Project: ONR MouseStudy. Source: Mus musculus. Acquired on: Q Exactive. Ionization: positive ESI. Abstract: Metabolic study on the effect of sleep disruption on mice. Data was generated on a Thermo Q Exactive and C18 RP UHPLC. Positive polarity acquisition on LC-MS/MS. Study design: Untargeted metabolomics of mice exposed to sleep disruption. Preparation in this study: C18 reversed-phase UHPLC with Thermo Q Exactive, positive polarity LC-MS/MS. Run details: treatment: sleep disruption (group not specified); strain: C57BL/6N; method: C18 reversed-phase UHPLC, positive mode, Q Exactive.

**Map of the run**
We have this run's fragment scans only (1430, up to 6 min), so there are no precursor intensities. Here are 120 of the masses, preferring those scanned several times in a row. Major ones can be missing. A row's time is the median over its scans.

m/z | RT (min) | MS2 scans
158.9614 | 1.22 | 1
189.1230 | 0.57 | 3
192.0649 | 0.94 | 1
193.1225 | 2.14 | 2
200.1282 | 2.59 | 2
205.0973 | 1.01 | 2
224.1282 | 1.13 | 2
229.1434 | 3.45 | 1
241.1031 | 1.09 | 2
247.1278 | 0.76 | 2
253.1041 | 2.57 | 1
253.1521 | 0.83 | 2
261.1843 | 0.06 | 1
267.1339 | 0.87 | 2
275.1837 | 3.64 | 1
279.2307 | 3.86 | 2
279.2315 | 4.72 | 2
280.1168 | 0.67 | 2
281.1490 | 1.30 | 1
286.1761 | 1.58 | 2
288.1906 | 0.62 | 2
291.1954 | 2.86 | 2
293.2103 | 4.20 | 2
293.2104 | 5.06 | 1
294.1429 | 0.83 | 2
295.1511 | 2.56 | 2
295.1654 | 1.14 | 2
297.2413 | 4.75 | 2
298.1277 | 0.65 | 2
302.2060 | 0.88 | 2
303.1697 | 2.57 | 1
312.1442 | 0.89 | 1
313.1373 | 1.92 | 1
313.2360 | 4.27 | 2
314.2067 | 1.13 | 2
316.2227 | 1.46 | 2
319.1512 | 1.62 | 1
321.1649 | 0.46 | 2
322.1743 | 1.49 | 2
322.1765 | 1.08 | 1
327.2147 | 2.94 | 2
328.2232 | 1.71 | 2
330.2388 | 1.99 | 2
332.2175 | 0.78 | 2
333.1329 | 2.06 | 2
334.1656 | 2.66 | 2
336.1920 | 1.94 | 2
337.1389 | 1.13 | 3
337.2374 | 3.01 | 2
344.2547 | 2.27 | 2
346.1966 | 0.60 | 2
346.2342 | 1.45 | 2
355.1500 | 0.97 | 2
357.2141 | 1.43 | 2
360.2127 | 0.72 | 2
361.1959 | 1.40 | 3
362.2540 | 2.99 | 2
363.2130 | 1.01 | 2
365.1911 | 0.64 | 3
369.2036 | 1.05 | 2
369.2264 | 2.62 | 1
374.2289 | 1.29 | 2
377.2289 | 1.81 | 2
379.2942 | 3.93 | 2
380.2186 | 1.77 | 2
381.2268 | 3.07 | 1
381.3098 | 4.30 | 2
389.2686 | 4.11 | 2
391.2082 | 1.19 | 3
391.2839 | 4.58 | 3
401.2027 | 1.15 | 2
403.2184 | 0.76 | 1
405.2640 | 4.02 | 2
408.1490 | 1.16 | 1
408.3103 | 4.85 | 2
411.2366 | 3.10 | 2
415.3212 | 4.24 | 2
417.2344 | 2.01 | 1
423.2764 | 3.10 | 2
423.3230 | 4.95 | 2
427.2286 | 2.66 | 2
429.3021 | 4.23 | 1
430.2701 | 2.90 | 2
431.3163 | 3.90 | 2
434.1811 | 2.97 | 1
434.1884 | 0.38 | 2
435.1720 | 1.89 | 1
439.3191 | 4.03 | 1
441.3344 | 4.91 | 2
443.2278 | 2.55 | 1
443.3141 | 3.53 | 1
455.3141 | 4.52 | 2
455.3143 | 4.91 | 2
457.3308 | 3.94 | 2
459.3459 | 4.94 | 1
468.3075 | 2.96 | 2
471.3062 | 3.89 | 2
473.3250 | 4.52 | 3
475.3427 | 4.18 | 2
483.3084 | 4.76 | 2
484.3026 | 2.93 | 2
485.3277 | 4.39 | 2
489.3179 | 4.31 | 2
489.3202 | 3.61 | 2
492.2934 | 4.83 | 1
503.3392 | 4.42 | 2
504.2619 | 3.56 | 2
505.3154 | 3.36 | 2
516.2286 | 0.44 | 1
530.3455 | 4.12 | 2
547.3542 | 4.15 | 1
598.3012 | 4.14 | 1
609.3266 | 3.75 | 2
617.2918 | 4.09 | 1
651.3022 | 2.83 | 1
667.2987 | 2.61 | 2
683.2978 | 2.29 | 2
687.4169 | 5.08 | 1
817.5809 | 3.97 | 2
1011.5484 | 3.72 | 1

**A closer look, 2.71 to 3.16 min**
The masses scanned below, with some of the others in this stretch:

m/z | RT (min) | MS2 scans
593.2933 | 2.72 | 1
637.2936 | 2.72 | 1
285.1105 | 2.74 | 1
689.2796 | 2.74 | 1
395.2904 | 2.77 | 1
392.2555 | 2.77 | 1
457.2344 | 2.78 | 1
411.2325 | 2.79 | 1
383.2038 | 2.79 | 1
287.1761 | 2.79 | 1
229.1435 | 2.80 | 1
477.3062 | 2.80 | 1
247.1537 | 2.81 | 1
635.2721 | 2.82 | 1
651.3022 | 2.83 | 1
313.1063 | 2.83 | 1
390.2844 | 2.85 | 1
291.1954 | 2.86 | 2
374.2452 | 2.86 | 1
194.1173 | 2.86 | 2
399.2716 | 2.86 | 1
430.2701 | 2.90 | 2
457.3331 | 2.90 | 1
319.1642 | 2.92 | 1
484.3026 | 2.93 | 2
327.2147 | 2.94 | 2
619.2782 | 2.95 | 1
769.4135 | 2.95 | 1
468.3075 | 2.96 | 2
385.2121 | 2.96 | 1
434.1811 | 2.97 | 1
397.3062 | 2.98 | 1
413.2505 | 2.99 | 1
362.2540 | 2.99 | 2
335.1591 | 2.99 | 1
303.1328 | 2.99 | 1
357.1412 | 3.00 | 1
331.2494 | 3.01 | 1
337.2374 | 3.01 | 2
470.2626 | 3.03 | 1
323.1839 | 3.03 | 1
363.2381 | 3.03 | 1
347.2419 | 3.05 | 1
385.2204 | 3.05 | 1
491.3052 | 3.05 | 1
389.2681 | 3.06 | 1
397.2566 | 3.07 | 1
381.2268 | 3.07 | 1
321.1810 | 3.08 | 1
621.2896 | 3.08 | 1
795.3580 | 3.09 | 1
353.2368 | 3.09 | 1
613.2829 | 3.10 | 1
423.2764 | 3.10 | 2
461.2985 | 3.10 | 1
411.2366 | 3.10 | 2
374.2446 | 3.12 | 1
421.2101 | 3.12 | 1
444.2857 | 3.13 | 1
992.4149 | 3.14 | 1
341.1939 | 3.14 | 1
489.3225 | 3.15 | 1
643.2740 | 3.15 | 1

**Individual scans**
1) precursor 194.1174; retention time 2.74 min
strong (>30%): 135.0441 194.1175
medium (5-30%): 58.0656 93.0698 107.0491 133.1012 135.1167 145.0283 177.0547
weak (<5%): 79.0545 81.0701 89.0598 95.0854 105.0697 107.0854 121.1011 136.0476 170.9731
Ion formula probably C11H16NO2+. Estimated probability 0.79.
Annotated peaks:
  58.0656 C3H8N+
  79.0545 C6H7+
  81.0701 C6H9+
  93.0698 C7H9+
  95.0854 C7H11+
  105.0697 C8H9+
  107.0491 C7H7O+
  107.0854 C8H11+
  133.1012 C10H13+
  135.0441 C8H7O2+
  135.1167 C10H15+
  194.1175 C11H16NO2+ (precursor)
Structure candidates for C11H16NO2 [M]+, most likely first:
  (4-carboxyphenyl)methyl-trimethylazanium, C[N+](C)(C)Cc1ccc(C(=O)O)cc1 0.16
  other 0.84

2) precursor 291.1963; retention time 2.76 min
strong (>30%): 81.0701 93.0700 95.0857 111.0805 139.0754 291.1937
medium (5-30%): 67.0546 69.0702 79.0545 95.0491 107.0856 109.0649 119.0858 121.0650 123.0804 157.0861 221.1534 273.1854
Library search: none. No formula scored well. Precursor loses H2O to 273.1854. By mass alone: 119.0858 C9H11+, 107.0856 C8H11+, 95.0857 C7H11+, 93.0700 C7H9+, 81.0701 C6H9+, 79.0545 C6H7+, 69.0702 C5H9+, 67.0546 C5H7+.

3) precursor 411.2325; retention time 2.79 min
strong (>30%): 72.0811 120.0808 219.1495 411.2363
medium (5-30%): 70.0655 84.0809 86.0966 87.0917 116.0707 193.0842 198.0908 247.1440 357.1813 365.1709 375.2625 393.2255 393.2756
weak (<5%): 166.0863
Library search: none. Candidate ion formulas, none certain: C17H35N2O9+, score 0.39. By mass alone: 120.0808 C8H10N+, 116.0707 C5H10NO2+, 87.0917 C4H11N2+, 86.0966 C5H12N+, 84.0809 C5H10N+, 72.0811 C4H10N+, 70.0655 C4H8N+. Possible markers: 120.0808 (phenylalanine immonium), 86.0966 (leucine or isoleucine immonium), 70.0655 (proline immonium).

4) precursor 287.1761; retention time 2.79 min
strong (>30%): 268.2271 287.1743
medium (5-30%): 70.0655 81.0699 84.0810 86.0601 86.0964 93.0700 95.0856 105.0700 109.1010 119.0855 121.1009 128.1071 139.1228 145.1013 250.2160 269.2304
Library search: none. No formula scored well. By mass alone: 145.1013 C11H13+, 139.1228 C8H15N2+, 119.0855 C9H11+, 109.1010 C8H13+, 105.0700 C8H9+, 95.0856 C7H11+, 93.0700 C7H9+, 86.0964 C5H12N+, 86.0601 C4H8NO+, 84.0810 C5H10N+, 81.0699 C6H9+, 70.0655 C4H8N+. Possible markers: 70.0655 (proline immonium).

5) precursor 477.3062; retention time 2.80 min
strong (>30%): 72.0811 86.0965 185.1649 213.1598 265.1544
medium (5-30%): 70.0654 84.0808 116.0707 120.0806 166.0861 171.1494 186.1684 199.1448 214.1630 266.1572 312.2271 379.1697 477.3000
C25H41N4O5+; most likely C25H40N4O5 as [M+H]+. No structure assigned. Estimated probability 0.98. Class: Polypeptides.
Annotated peaks:
  70.0654 C4H8N+
  72.0811 C4H10N+
  84.0808 C5H10N+
  86.0965 C5H12N+
  116.0707 C5H10NO2+
  120.0806 C8H10N+
  166.0861 C9H12NO2+
  171.1494 C9H19N2O+
  185.1649 C10H21N2O+
  199.1448 C10H19N2O2+
  213.1598 C11H21N2O2+
  265.1544 C14H21N2O3+
  312.2271 C16H30N3O3+
Structure candidates for C25H40N4O5 [M+H]+, most likely first:
  CCC(C)C(N)C(=O)NC(C(=O)NC(C(=O)NC(Cc1ccccc1)C(=O)O)C(C)C)C(C)C (in silico) 0.19
  CC(C)CC(N)C(=O)NC(C(=O)NC(C(=O)NC(Cc1ccccc1)C(=O)O)C(C)C)C(C)C (in silico) 0.03
  other 0.78

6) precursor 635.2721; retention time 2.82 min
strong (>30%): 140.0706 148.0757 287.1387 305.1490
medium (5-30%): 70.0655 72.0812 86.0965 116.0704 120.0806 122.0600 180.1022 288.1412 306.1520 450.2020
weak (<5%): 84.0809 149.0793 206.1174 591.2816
C33H39N4O9+; most likely C33H38N4O9 as [M+H]+. No structure assigned. A better scan would help confirm this. Estimated probability 0.80.
Annotated peaks:
  70.0655 C4H8N+
  72.0812 C4H10N+
  84.0809 C5H10N+
  86.0965 C5H12N+
  116.0704 C5H10NO2+
  120.0806 C8H10N+
  122.0600 C7H8NO+
  140.0706 C7H10NO2+
  148.0757 C9H10NO+
  180.1022 C10H14NO2+
  206.1174 C12H16NO2+
  287.1387 C16H19N2O3+
  305.1490 C16H21N2O4+
  450.2020 C25H28N3O5+
  591.2816 C32H39N4O7+

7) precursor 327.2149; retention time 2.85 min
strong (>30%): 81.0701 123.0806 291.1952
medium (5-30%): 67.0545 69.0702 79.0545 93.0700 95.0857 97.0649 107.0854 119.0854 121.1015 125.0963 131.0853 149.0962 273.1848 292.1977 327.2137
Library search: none. No formula scored well. Precursor loses 2 H2O to 291.1952, 3 H2O to 273.1848. By mass alone: 131.0853 C10H11+, 119.0854 C9H11+, 107.0854 C8H11+, 95.0857 C7H11+, 93.0700 C7H9+, 81.0701 C6H9+, 79.0545 C6H7+, 69.0702 C5H9+, 67.0545 C5H7+.

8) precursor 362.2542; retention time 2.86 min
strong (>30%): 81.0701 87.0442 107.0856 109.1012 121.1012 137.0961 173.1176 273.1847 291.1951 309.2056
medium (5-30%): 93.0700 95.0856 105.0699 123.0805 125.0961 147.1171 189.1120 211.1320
C18H36NO6+; most likely C18H32O6 as [M+NH4]+. No structure assigned. Estimated probability 0.97.
Annotated peaks:
  81.0701 C6H9+
  87.0442 C4H7O2+
  93.0700 C7H9+
  95.0856 C7H11+
  105.0699 C8H9+
  107.0856 C8H11+
  109.1012 C8H13+
  123.0805 C8H11O+
  125.0961 C8H13O+
  137.0961 C9H13O+
  147.1171 C11H15+
  173.1176 C9H17O3+
  189.1120 C9H17O4+
  273.1847 C18H25O2+
  291.1951 C18H27O3+
  309.2056 C18H29O4+
Structure candidates for C18H32O6 [M+NH4]+, most likely first:
  delta14-10-PhytoF, CCC(O)C=CC1OC(C(O)CCCCCCCC(=O)O)CC1O 0.13
  delta14-9-PhytoF, CCC(O)C=CC(O)C1CC(O)C(CCCCCCCC(=O)O)O1 0.09
  delta10-13-PhytoF, CCC1OC(C(O)C=CC(O)CCCCCCCC(=O)O)CC1O 0.04
  FA 18:2+4O, CCC(O)C1CC(O)C(C=CC(O)CCCCCCCC(=O)O)O1 0.04
  other 0.70

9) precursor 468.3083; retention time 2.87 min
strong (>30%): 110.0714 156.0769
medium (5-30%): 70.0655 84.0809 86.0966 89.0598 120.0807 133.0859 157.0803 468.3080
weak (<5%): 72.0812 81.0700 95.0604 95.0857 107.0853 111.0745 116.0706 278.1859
Ion formula probably C24H42N3O6+. A better scan would help confirm this. Estimated probability 0.76.
Annotated peaks:
  70.0655 C4H8N+
  72.0812 C4H10N+
  84.0809 C5H10N+
  86.0966 C5H12N+
  110.0714 C5H8N3+
  120.0807 C8H10N+
  156.0769 C6H10N3O2+
  468.3080 C24H42N3O6+ (precursor)

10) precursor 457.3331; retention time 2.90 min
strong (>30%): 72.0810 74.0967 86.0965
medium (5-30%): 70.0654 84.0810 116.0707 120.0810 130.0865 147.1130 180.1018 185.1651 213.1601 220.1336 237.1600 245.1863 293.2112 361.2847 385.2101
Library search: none. No formula scored well. By mass alone: 130.0865 C6H12NO2+, 120.0810 C8H10N+, 116.0707 C5H10NO2+, 86.0965 C5H12N+, 84.0810 C5H10N+, 74.0967 C4H12N+, 72.0810 C4H10N+, 70.0654 C4H8N+. Possible markers: 86.0965 (leucine or isoleucine immonium), 84.0810 (lysine or pipecolate immonium), 70.0654 (proline immonium).

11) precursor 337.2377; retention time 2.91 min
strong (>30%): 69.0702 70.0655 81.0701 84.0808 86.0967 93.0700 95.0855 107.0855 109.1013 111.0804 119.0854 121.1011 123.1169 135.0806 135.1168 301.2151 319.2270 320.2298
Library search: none. No formula scored well. Precursor loses H2O to 319.2270. By mass alone: 135.1168 C10H15+, 123.1169 C9H15+, 119.0854 C9H11+, 109.1013 C8H13+, 107.0855 C8H11+, 95.0855 C7H11+, 93.0700 C7H9+, 86.0967 C5H12N+, 84.0808 C5H10N+, 81.0701 C6H9+, 70.0655 C4H8N+, 69.0702 C5H9+. Possible markers: 86.0967 (leucine or isoleucine immonium), 84.0808 (lysine or pipecolate immonium), 70.0655 (proline immonium).

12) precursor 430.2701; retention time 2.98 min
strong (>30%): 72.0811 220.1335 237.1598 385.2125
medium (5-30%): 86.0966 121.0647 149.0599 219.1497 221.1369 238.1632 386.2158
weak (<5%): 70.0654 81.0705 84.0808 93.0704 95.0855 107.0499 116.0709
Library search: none. Candidate ion formulas, none certain: C24H36N3O4+, score 0.20. Precursor loses C2H7N to 385.2125. By mass alone: 86.0966 C5H12N+, 72.0811 C4H10N+.

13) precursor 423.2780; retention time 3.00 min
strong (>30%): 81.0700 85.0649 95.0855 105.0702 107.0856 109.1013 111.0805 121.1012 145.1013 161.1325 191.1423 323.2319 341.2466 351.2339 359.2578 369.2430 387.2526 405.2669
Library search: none. No formula scored well. Precursor loses H2O to 405.2669. By mass alone: 161.1325 C12H17+, 145.1013 C11H13+, 109.1013 C8H13+, 107.0856 C8H11+, 105.0702 C8H9+, 95.0855 C7H11+, 81.0700 C6H9+.

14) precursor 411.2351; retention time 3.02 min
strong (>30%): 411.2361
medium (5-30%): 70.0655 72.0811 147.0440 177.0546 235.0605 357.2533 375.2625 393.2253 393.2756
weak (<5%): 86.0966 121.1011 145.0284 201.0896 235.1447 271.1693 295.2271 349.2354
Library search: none. No formula scored well. Precursor loses H2O to 393.2253. By mass alone: 86.0966 C5H12N+, 72.0811 C4H10N+, 70.0655 C4H8N+. Possible markers: 86.0966 (leucine or isoleucine immonium), 70.0655 (proline immonium).

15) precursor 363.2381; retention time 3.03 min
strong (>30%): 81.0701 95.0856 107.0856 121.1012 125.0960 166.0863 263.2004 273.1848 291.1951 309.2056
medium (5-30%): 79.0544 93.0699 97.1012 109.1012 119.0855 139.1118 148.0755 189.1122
C18H35O7+; most likely C18H34O7 as [M+H]+. No structure assigned. Estimated probability 0.97.
Annotated peaks:
  79.0544 C6H7+
  81.0701 C6H9+
  93.0699 C7H9+
  95.0856 C7H11+
  97.1012 C7H13+
  107.0856 C8H11+
  109.1012 C8H13+
  119.0855 C9H11+
  125.0960 C8H13O+
  139.1118 C9H15O+
  189.1122 C9H17O4+
  263.2004 C17H27O2+
  273.1848 C18H25O2+
  291.1951 C18H27O3+
  309.2056 C18H29O4+

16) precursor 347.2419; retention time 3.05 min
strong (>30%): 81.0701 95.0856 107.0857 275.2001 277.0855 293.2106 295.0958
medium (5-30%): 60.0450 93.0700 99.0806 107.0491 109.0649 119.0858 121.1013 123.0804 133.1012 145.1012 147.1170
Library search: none. No formula scored well. Precursor loses 3 H2O to 293.2106. By mass alone: 147.1170 C11H15+, 145.1012 C11H13+, 133.1012 C10H13+, 119.0858 C9H11+, 107.0857 C8H11+, 95.0856 C7H11+, 93.0700 C7H9+, 81.0701 C6H9+, 60.0450 C2H6NO+.

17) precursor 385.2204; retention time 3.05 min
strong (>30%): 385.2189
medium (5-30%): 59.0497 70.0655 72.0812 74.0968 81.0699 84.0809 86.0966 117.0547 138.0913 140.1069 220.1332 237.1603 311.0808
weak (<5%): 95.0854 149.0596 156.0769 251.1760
Comes out with scan 15, and together they fit one molecule, C18H34O7, as [M+H]+ there and [M+Na]+ here. Going by this scan only: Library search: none. No formula scored well. By mass alone: 117.0547 C5H9O3+, 95.0854 C7H11+, 86.0966 C5H12N+, 84.0809 C5H10N+, 81.0699 C6H9+, 74.0968 C4H12N+, 72.0812 C4H10N+, 70.0655 C4H8N+, 59.0497 C3H7O+. Possible markers: 86.0966 (leucine or isoleucine immonium), 84.0809 (lysine or pipecolate immonium), 70.0655 (proline immonium).

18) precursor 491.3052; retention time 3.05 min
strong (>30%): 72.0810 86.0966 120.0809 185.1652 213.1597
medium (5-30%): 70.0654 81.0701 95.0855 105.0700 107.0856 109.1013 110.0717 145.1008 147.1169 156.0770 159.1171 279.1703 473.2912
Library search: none. Candidate ion formulas, none certain: C26H43N4O3S+, score 0.24. By mass alone: 159.1171 C12H15+, 147.1169 C11H15+, 145.1008 C11H13+, 120.0809 C8H10N+, 109.1013 C8H13+, 107.0856 C8H11+, 105.0700 C8H9+, 95.0855 C7H11+, 86.0966 C5H12N+, 81.0701 C6H9+, 72.0810 C4H10N+, 70.0654 C4H8N+. Possible markers: 120.0809 (phenylalanine immonium), 86.0966 (leucine or isoleucine immonium), 70.0654 (proline immonium).

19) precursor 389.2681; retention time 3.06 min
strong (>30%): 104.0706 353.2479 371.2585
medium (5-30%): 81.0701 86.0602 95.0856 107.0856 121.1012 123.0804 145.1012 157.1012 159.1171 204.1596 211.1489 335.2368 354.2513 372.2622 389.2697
Composition C24H37O4+; not identified further. Much of the strong signal is not assigned to this ion.

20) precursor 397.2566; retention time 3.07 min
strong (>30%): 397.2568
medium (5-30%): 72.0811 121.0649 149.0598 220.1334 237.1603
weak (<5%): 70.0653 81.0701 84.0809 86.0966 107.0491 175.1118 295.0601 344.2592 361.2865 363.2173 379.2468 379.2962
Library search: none. No formula scored well. Precursor loses H2O to 379.2468. By mass alone: 86.0966 C5H12N+, 84.0809 C5H10N+, 81.0701 C6H9+, 72.0811 C4H10N+, 70.0653 C4H8N+. Possible markers: 86.0966 (leucine or isoleucine immonium), 84.0809 (lysine or pipecolate immonium), 70.0653 (proline immonium).

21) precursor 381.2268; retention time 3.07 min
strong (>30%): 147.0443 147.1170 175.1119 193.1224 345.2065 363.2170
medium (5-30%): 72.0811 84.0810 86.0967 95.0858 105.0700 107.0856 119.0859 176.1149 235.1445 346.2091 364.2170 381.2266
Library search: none. Candidate ion formulas, none certain: C22H29N4O2+, score 0.10. Precursor loses H2O to 363.2170, 2 H2O to 345.2065. By mass alone: 147.1170 C11H15+, 119.0859 C9H11+, 107.0856 C8H11+, 105.0700 C8H9+, 95.0858 C7H11+, 86.0967 C5H12N+, 84.0810 C5H10N+, 72.0811 C4H10N+. Possible markers: 84.0810 (lysine or pipecolate immonium).

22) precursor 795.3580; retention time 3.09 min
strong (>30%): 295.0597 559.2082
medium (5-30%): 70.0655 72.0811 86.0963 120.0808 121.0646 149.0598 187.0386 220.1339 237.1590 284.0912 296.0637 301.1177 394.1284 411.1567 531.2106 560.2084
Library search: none. No formula scored well. By mass alone: 120.0808 C8H10N+, 86.0963 C5H12N+, 72.0811 C4H10N+, 70.0655 C4H8N+. Possible markers: 86.0963 (leucine or isoleucine immonium), 70.0655 (proline immonium).

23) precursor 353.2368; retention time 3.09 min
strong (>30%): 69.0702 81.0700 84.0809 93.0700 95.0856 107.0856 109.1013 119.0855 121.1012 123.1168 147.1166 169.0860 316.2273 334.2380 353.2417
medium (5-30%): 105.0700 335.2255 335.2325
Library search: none. No formula scored well. Precursor loses H2O to 335.2255. By mass alone: 147.1166 C11H15+, 123.1168 C9H15+, 119.0855 C9H11+, 109.1013 C8H13+, 107.0856 C8H11+, 105.0700 C8H9+, 95.0856 C7H11+, 93.0700 C7H9+, 84.0809 C5H10N+, 81.0700 C6H9+, 69.0702 C5H9+. Possible markers: 84.0809 (lysine or pipecolate immonium).

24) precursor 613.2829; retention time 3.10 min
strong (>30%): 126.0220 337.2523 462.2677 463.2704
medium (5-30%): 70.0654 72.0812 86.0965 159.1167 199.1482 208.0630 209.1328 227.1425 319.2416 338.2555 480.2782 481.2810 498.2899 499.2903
Tentatively 3-Sulfocholyltaurine, CC(CCC(=O)NCCS(=O)(=O)O)C1CCC2C3C(O)CC4CC(OS(=O)(=O)O)CCC4(C)C3CC(O)C12C or a related isomer (C26H45NO10S2, [M+NH4]+). Estimated probability 0.52. Class: Steroids and steroid derivatives.
Annotated peaks:
  70.0654 C4H8N+
  72.0812 C4H10N+
  86.0965 C5H12N+
  126.0220 C2H8NO3S+
  159.1167 C12H15+
  199.1482 C15H19+
  208.0630 C7H14NO4S+
  227.1425 C16H19O+
  498.2899 C23H48NO6S2+
Structure candidates for C26H45NO10S2 [M+NH4]+, most likely first:
  3-Sulfocholyltaurine, CC(CCC(=O)NCCS(=O)(=O)O)C1CCC2C3C(O)CC4CC(OS(=O)(=O)O)CCC4(C)C3CC(O)C12C 0.28
  CC(CCC(=O)NCCS(=O)(=O)O)C1CCC2C3C(OS(=O)(=O)O)CC4CC(O)CCC4(C)C3CC(O)C12C 0.14
  CC(CCC(=O)NCCS(=O)(=O)O)C1CCC2C3C(O)CC4CC(O)CCC4(C)C3CC(OS(=O)(=O)O)C12C (in silico) 0.03
  other 0.55

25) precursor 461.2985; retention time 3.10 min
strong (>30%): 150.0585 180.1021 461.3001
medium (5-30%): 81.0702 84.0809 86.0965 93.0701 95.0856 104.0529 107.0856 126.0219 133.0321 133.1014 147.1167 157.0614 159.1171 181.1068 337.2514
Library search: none. No formula scored well. By mass alone: 159.1171 C12H15+, 147.1167 C11H15+, 133.1014 C10H13+, 107.0856 C8H11+, 95.0856 C7H11+, 93.0701 C7H9+, 86.0965 C5H12N+, 84.0809 C5H10N+, 81.0702 C6H9+.

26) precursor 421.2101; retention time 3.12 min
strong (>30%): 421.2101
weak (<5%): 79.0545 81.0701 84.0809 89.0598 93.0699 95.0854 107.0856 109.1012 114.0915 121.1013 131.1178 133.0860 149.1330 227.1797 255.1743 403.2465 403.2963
C23H30N2NaO4+; most likely C23H30N2O4 as [M+Na]+. No structure assigned. Estimated probability 0.92. Class: Phenols. This ion alone may not settle the call.
Annotated peaks:
  79.0545 C6H7+
  81.0701 C6H9+
  84.0809 C5H10N+
  93.0699 C7H9+
  95.0854 C7H11+
  107.0856 C8H11+
  109.1012 C8H13+
  114.0915 C6H12NO+
  131.1178 C6H15N2O+
  149.1330 C11H17+
  227.1797 C17H23+
  255.1743 C18H23O+
  421.2101 C23H30N2NaO4+ (precursor)

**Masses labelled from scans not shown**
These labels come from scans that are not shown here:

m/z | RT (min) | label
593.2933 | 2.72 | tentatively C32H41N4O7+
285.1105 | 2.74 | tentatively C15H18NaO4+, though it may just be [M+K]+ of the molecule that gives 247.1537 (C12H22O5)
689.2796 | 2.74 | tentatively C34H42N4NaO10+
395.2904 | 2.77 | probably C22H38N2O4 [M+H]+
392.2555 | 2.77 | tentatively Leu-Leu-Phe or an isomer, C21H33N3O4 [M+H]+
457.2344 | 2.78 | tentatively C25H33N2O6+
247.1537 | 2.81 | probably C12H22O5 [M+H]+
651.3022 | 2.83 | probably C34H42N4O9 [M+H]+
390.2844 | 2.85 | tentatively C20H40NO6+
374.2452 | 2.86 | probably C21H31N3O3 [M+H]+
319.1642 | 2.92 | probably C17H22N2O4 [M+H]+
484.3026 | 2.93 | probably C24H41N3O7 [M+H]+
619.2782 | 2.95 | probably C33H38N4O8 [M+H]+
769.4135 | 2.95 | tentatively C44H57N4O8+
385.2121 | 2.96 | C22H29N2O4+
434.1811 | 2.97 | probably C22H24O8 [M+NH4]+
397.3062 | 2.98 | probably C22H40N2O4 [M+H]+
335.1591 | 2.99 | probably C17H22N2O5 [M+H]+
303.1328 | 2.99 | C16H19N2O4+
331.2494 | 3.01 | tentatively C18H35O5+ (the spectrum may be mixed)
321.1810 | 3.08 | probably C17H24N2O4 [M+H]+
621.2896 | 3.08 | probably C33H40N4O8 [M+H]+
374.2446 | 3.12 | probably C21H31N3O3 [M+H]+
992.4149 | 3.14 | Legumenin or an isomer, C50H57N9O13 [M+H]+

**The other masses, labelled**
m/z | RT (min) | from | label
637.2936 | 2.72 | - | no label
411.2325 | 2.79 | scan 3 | no label
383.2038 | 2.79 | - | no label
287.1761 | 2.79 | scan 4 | no label
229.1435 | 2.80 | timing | probably [M+H-H2O]+ of the molecule that gives 247.1537 (C12H22O5)
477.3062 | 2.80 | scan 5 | probably C25H40N4O5 [M+H]+
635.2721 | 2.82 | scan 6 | probably C33H38N4O9 [M+H]+
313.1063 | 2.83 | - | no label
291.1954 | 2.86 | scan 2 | no label
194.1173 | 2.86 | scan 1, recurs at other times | tentatively C11H16NO2+ (perhaps background, or a peak's tail)
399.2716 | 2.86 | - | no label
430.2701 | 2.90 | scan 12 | no label
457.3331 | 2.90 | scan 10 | no label
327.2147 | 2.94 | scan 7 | no label
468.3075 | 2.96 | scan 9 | tentatively C24H42N3O6+
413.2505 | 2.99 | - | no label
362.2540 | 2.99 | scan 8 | probably C18H32O6 [M+NH4]+
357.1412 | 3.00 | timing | probably [M+Na]+ of the molecule that gives 335.1591 (C17H22N2O5)
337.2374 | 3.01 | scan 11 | no label
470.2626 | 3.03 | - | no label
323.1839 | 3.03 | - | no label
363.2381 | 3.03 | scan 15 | probably C18H34O7 [M+H]+
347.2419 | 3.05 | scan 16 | no label
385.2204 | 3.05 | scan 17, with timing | probably [M+Na]+ of the molecule that gives 363.2381 (C18H34O7)
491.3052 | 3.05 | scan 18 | no label
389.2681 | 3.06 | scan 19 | probably C24H37O4+ (the spectrum may be mixed)
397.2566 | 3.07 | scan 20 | no label
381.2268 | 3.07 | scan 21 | no label
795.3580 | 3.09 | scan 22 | no label
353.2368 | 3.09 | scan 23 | no label
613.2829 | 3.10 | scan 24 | tentatively 3-Sulfocholyltaurine or an isomer, C26H45NO10S2 [M+NH4]+
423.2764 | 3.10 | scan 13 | no label
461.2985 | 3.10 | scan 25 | no label
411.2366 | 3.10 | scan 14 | no label
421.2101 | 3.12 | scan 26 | probably C23H30N2O4 [M+Na]+
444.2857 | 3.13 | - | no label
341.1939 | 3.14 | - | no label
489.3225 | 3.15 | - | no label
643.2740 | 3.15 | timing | probably [M+Na]+ of the molecule that gives 621.2896 (C33H40N4O8)

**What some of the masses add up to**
- At 2.81 min, 2 masses probably come from one molecule, C12H22O5: 247.1537 [M+H]+ and 229.1435 [M+H-H2O]+.
- At 2.99 min, 2 masses probably come from one molecule, C17H22N2O5: 335.1591 [M+H]+ and 357.1412 [M+Na]+.
- At 3.03 min, 2 masses probably come from one molecule, C18H34O7: 363.2381 [M+H]+ and 385.2204 [M+Na]+.
- At 3.08 min, 2 masses probably come from one molecule, C33H40N4O8: 621.2896 [M+H]+ and 643.2740 [M+Na]+.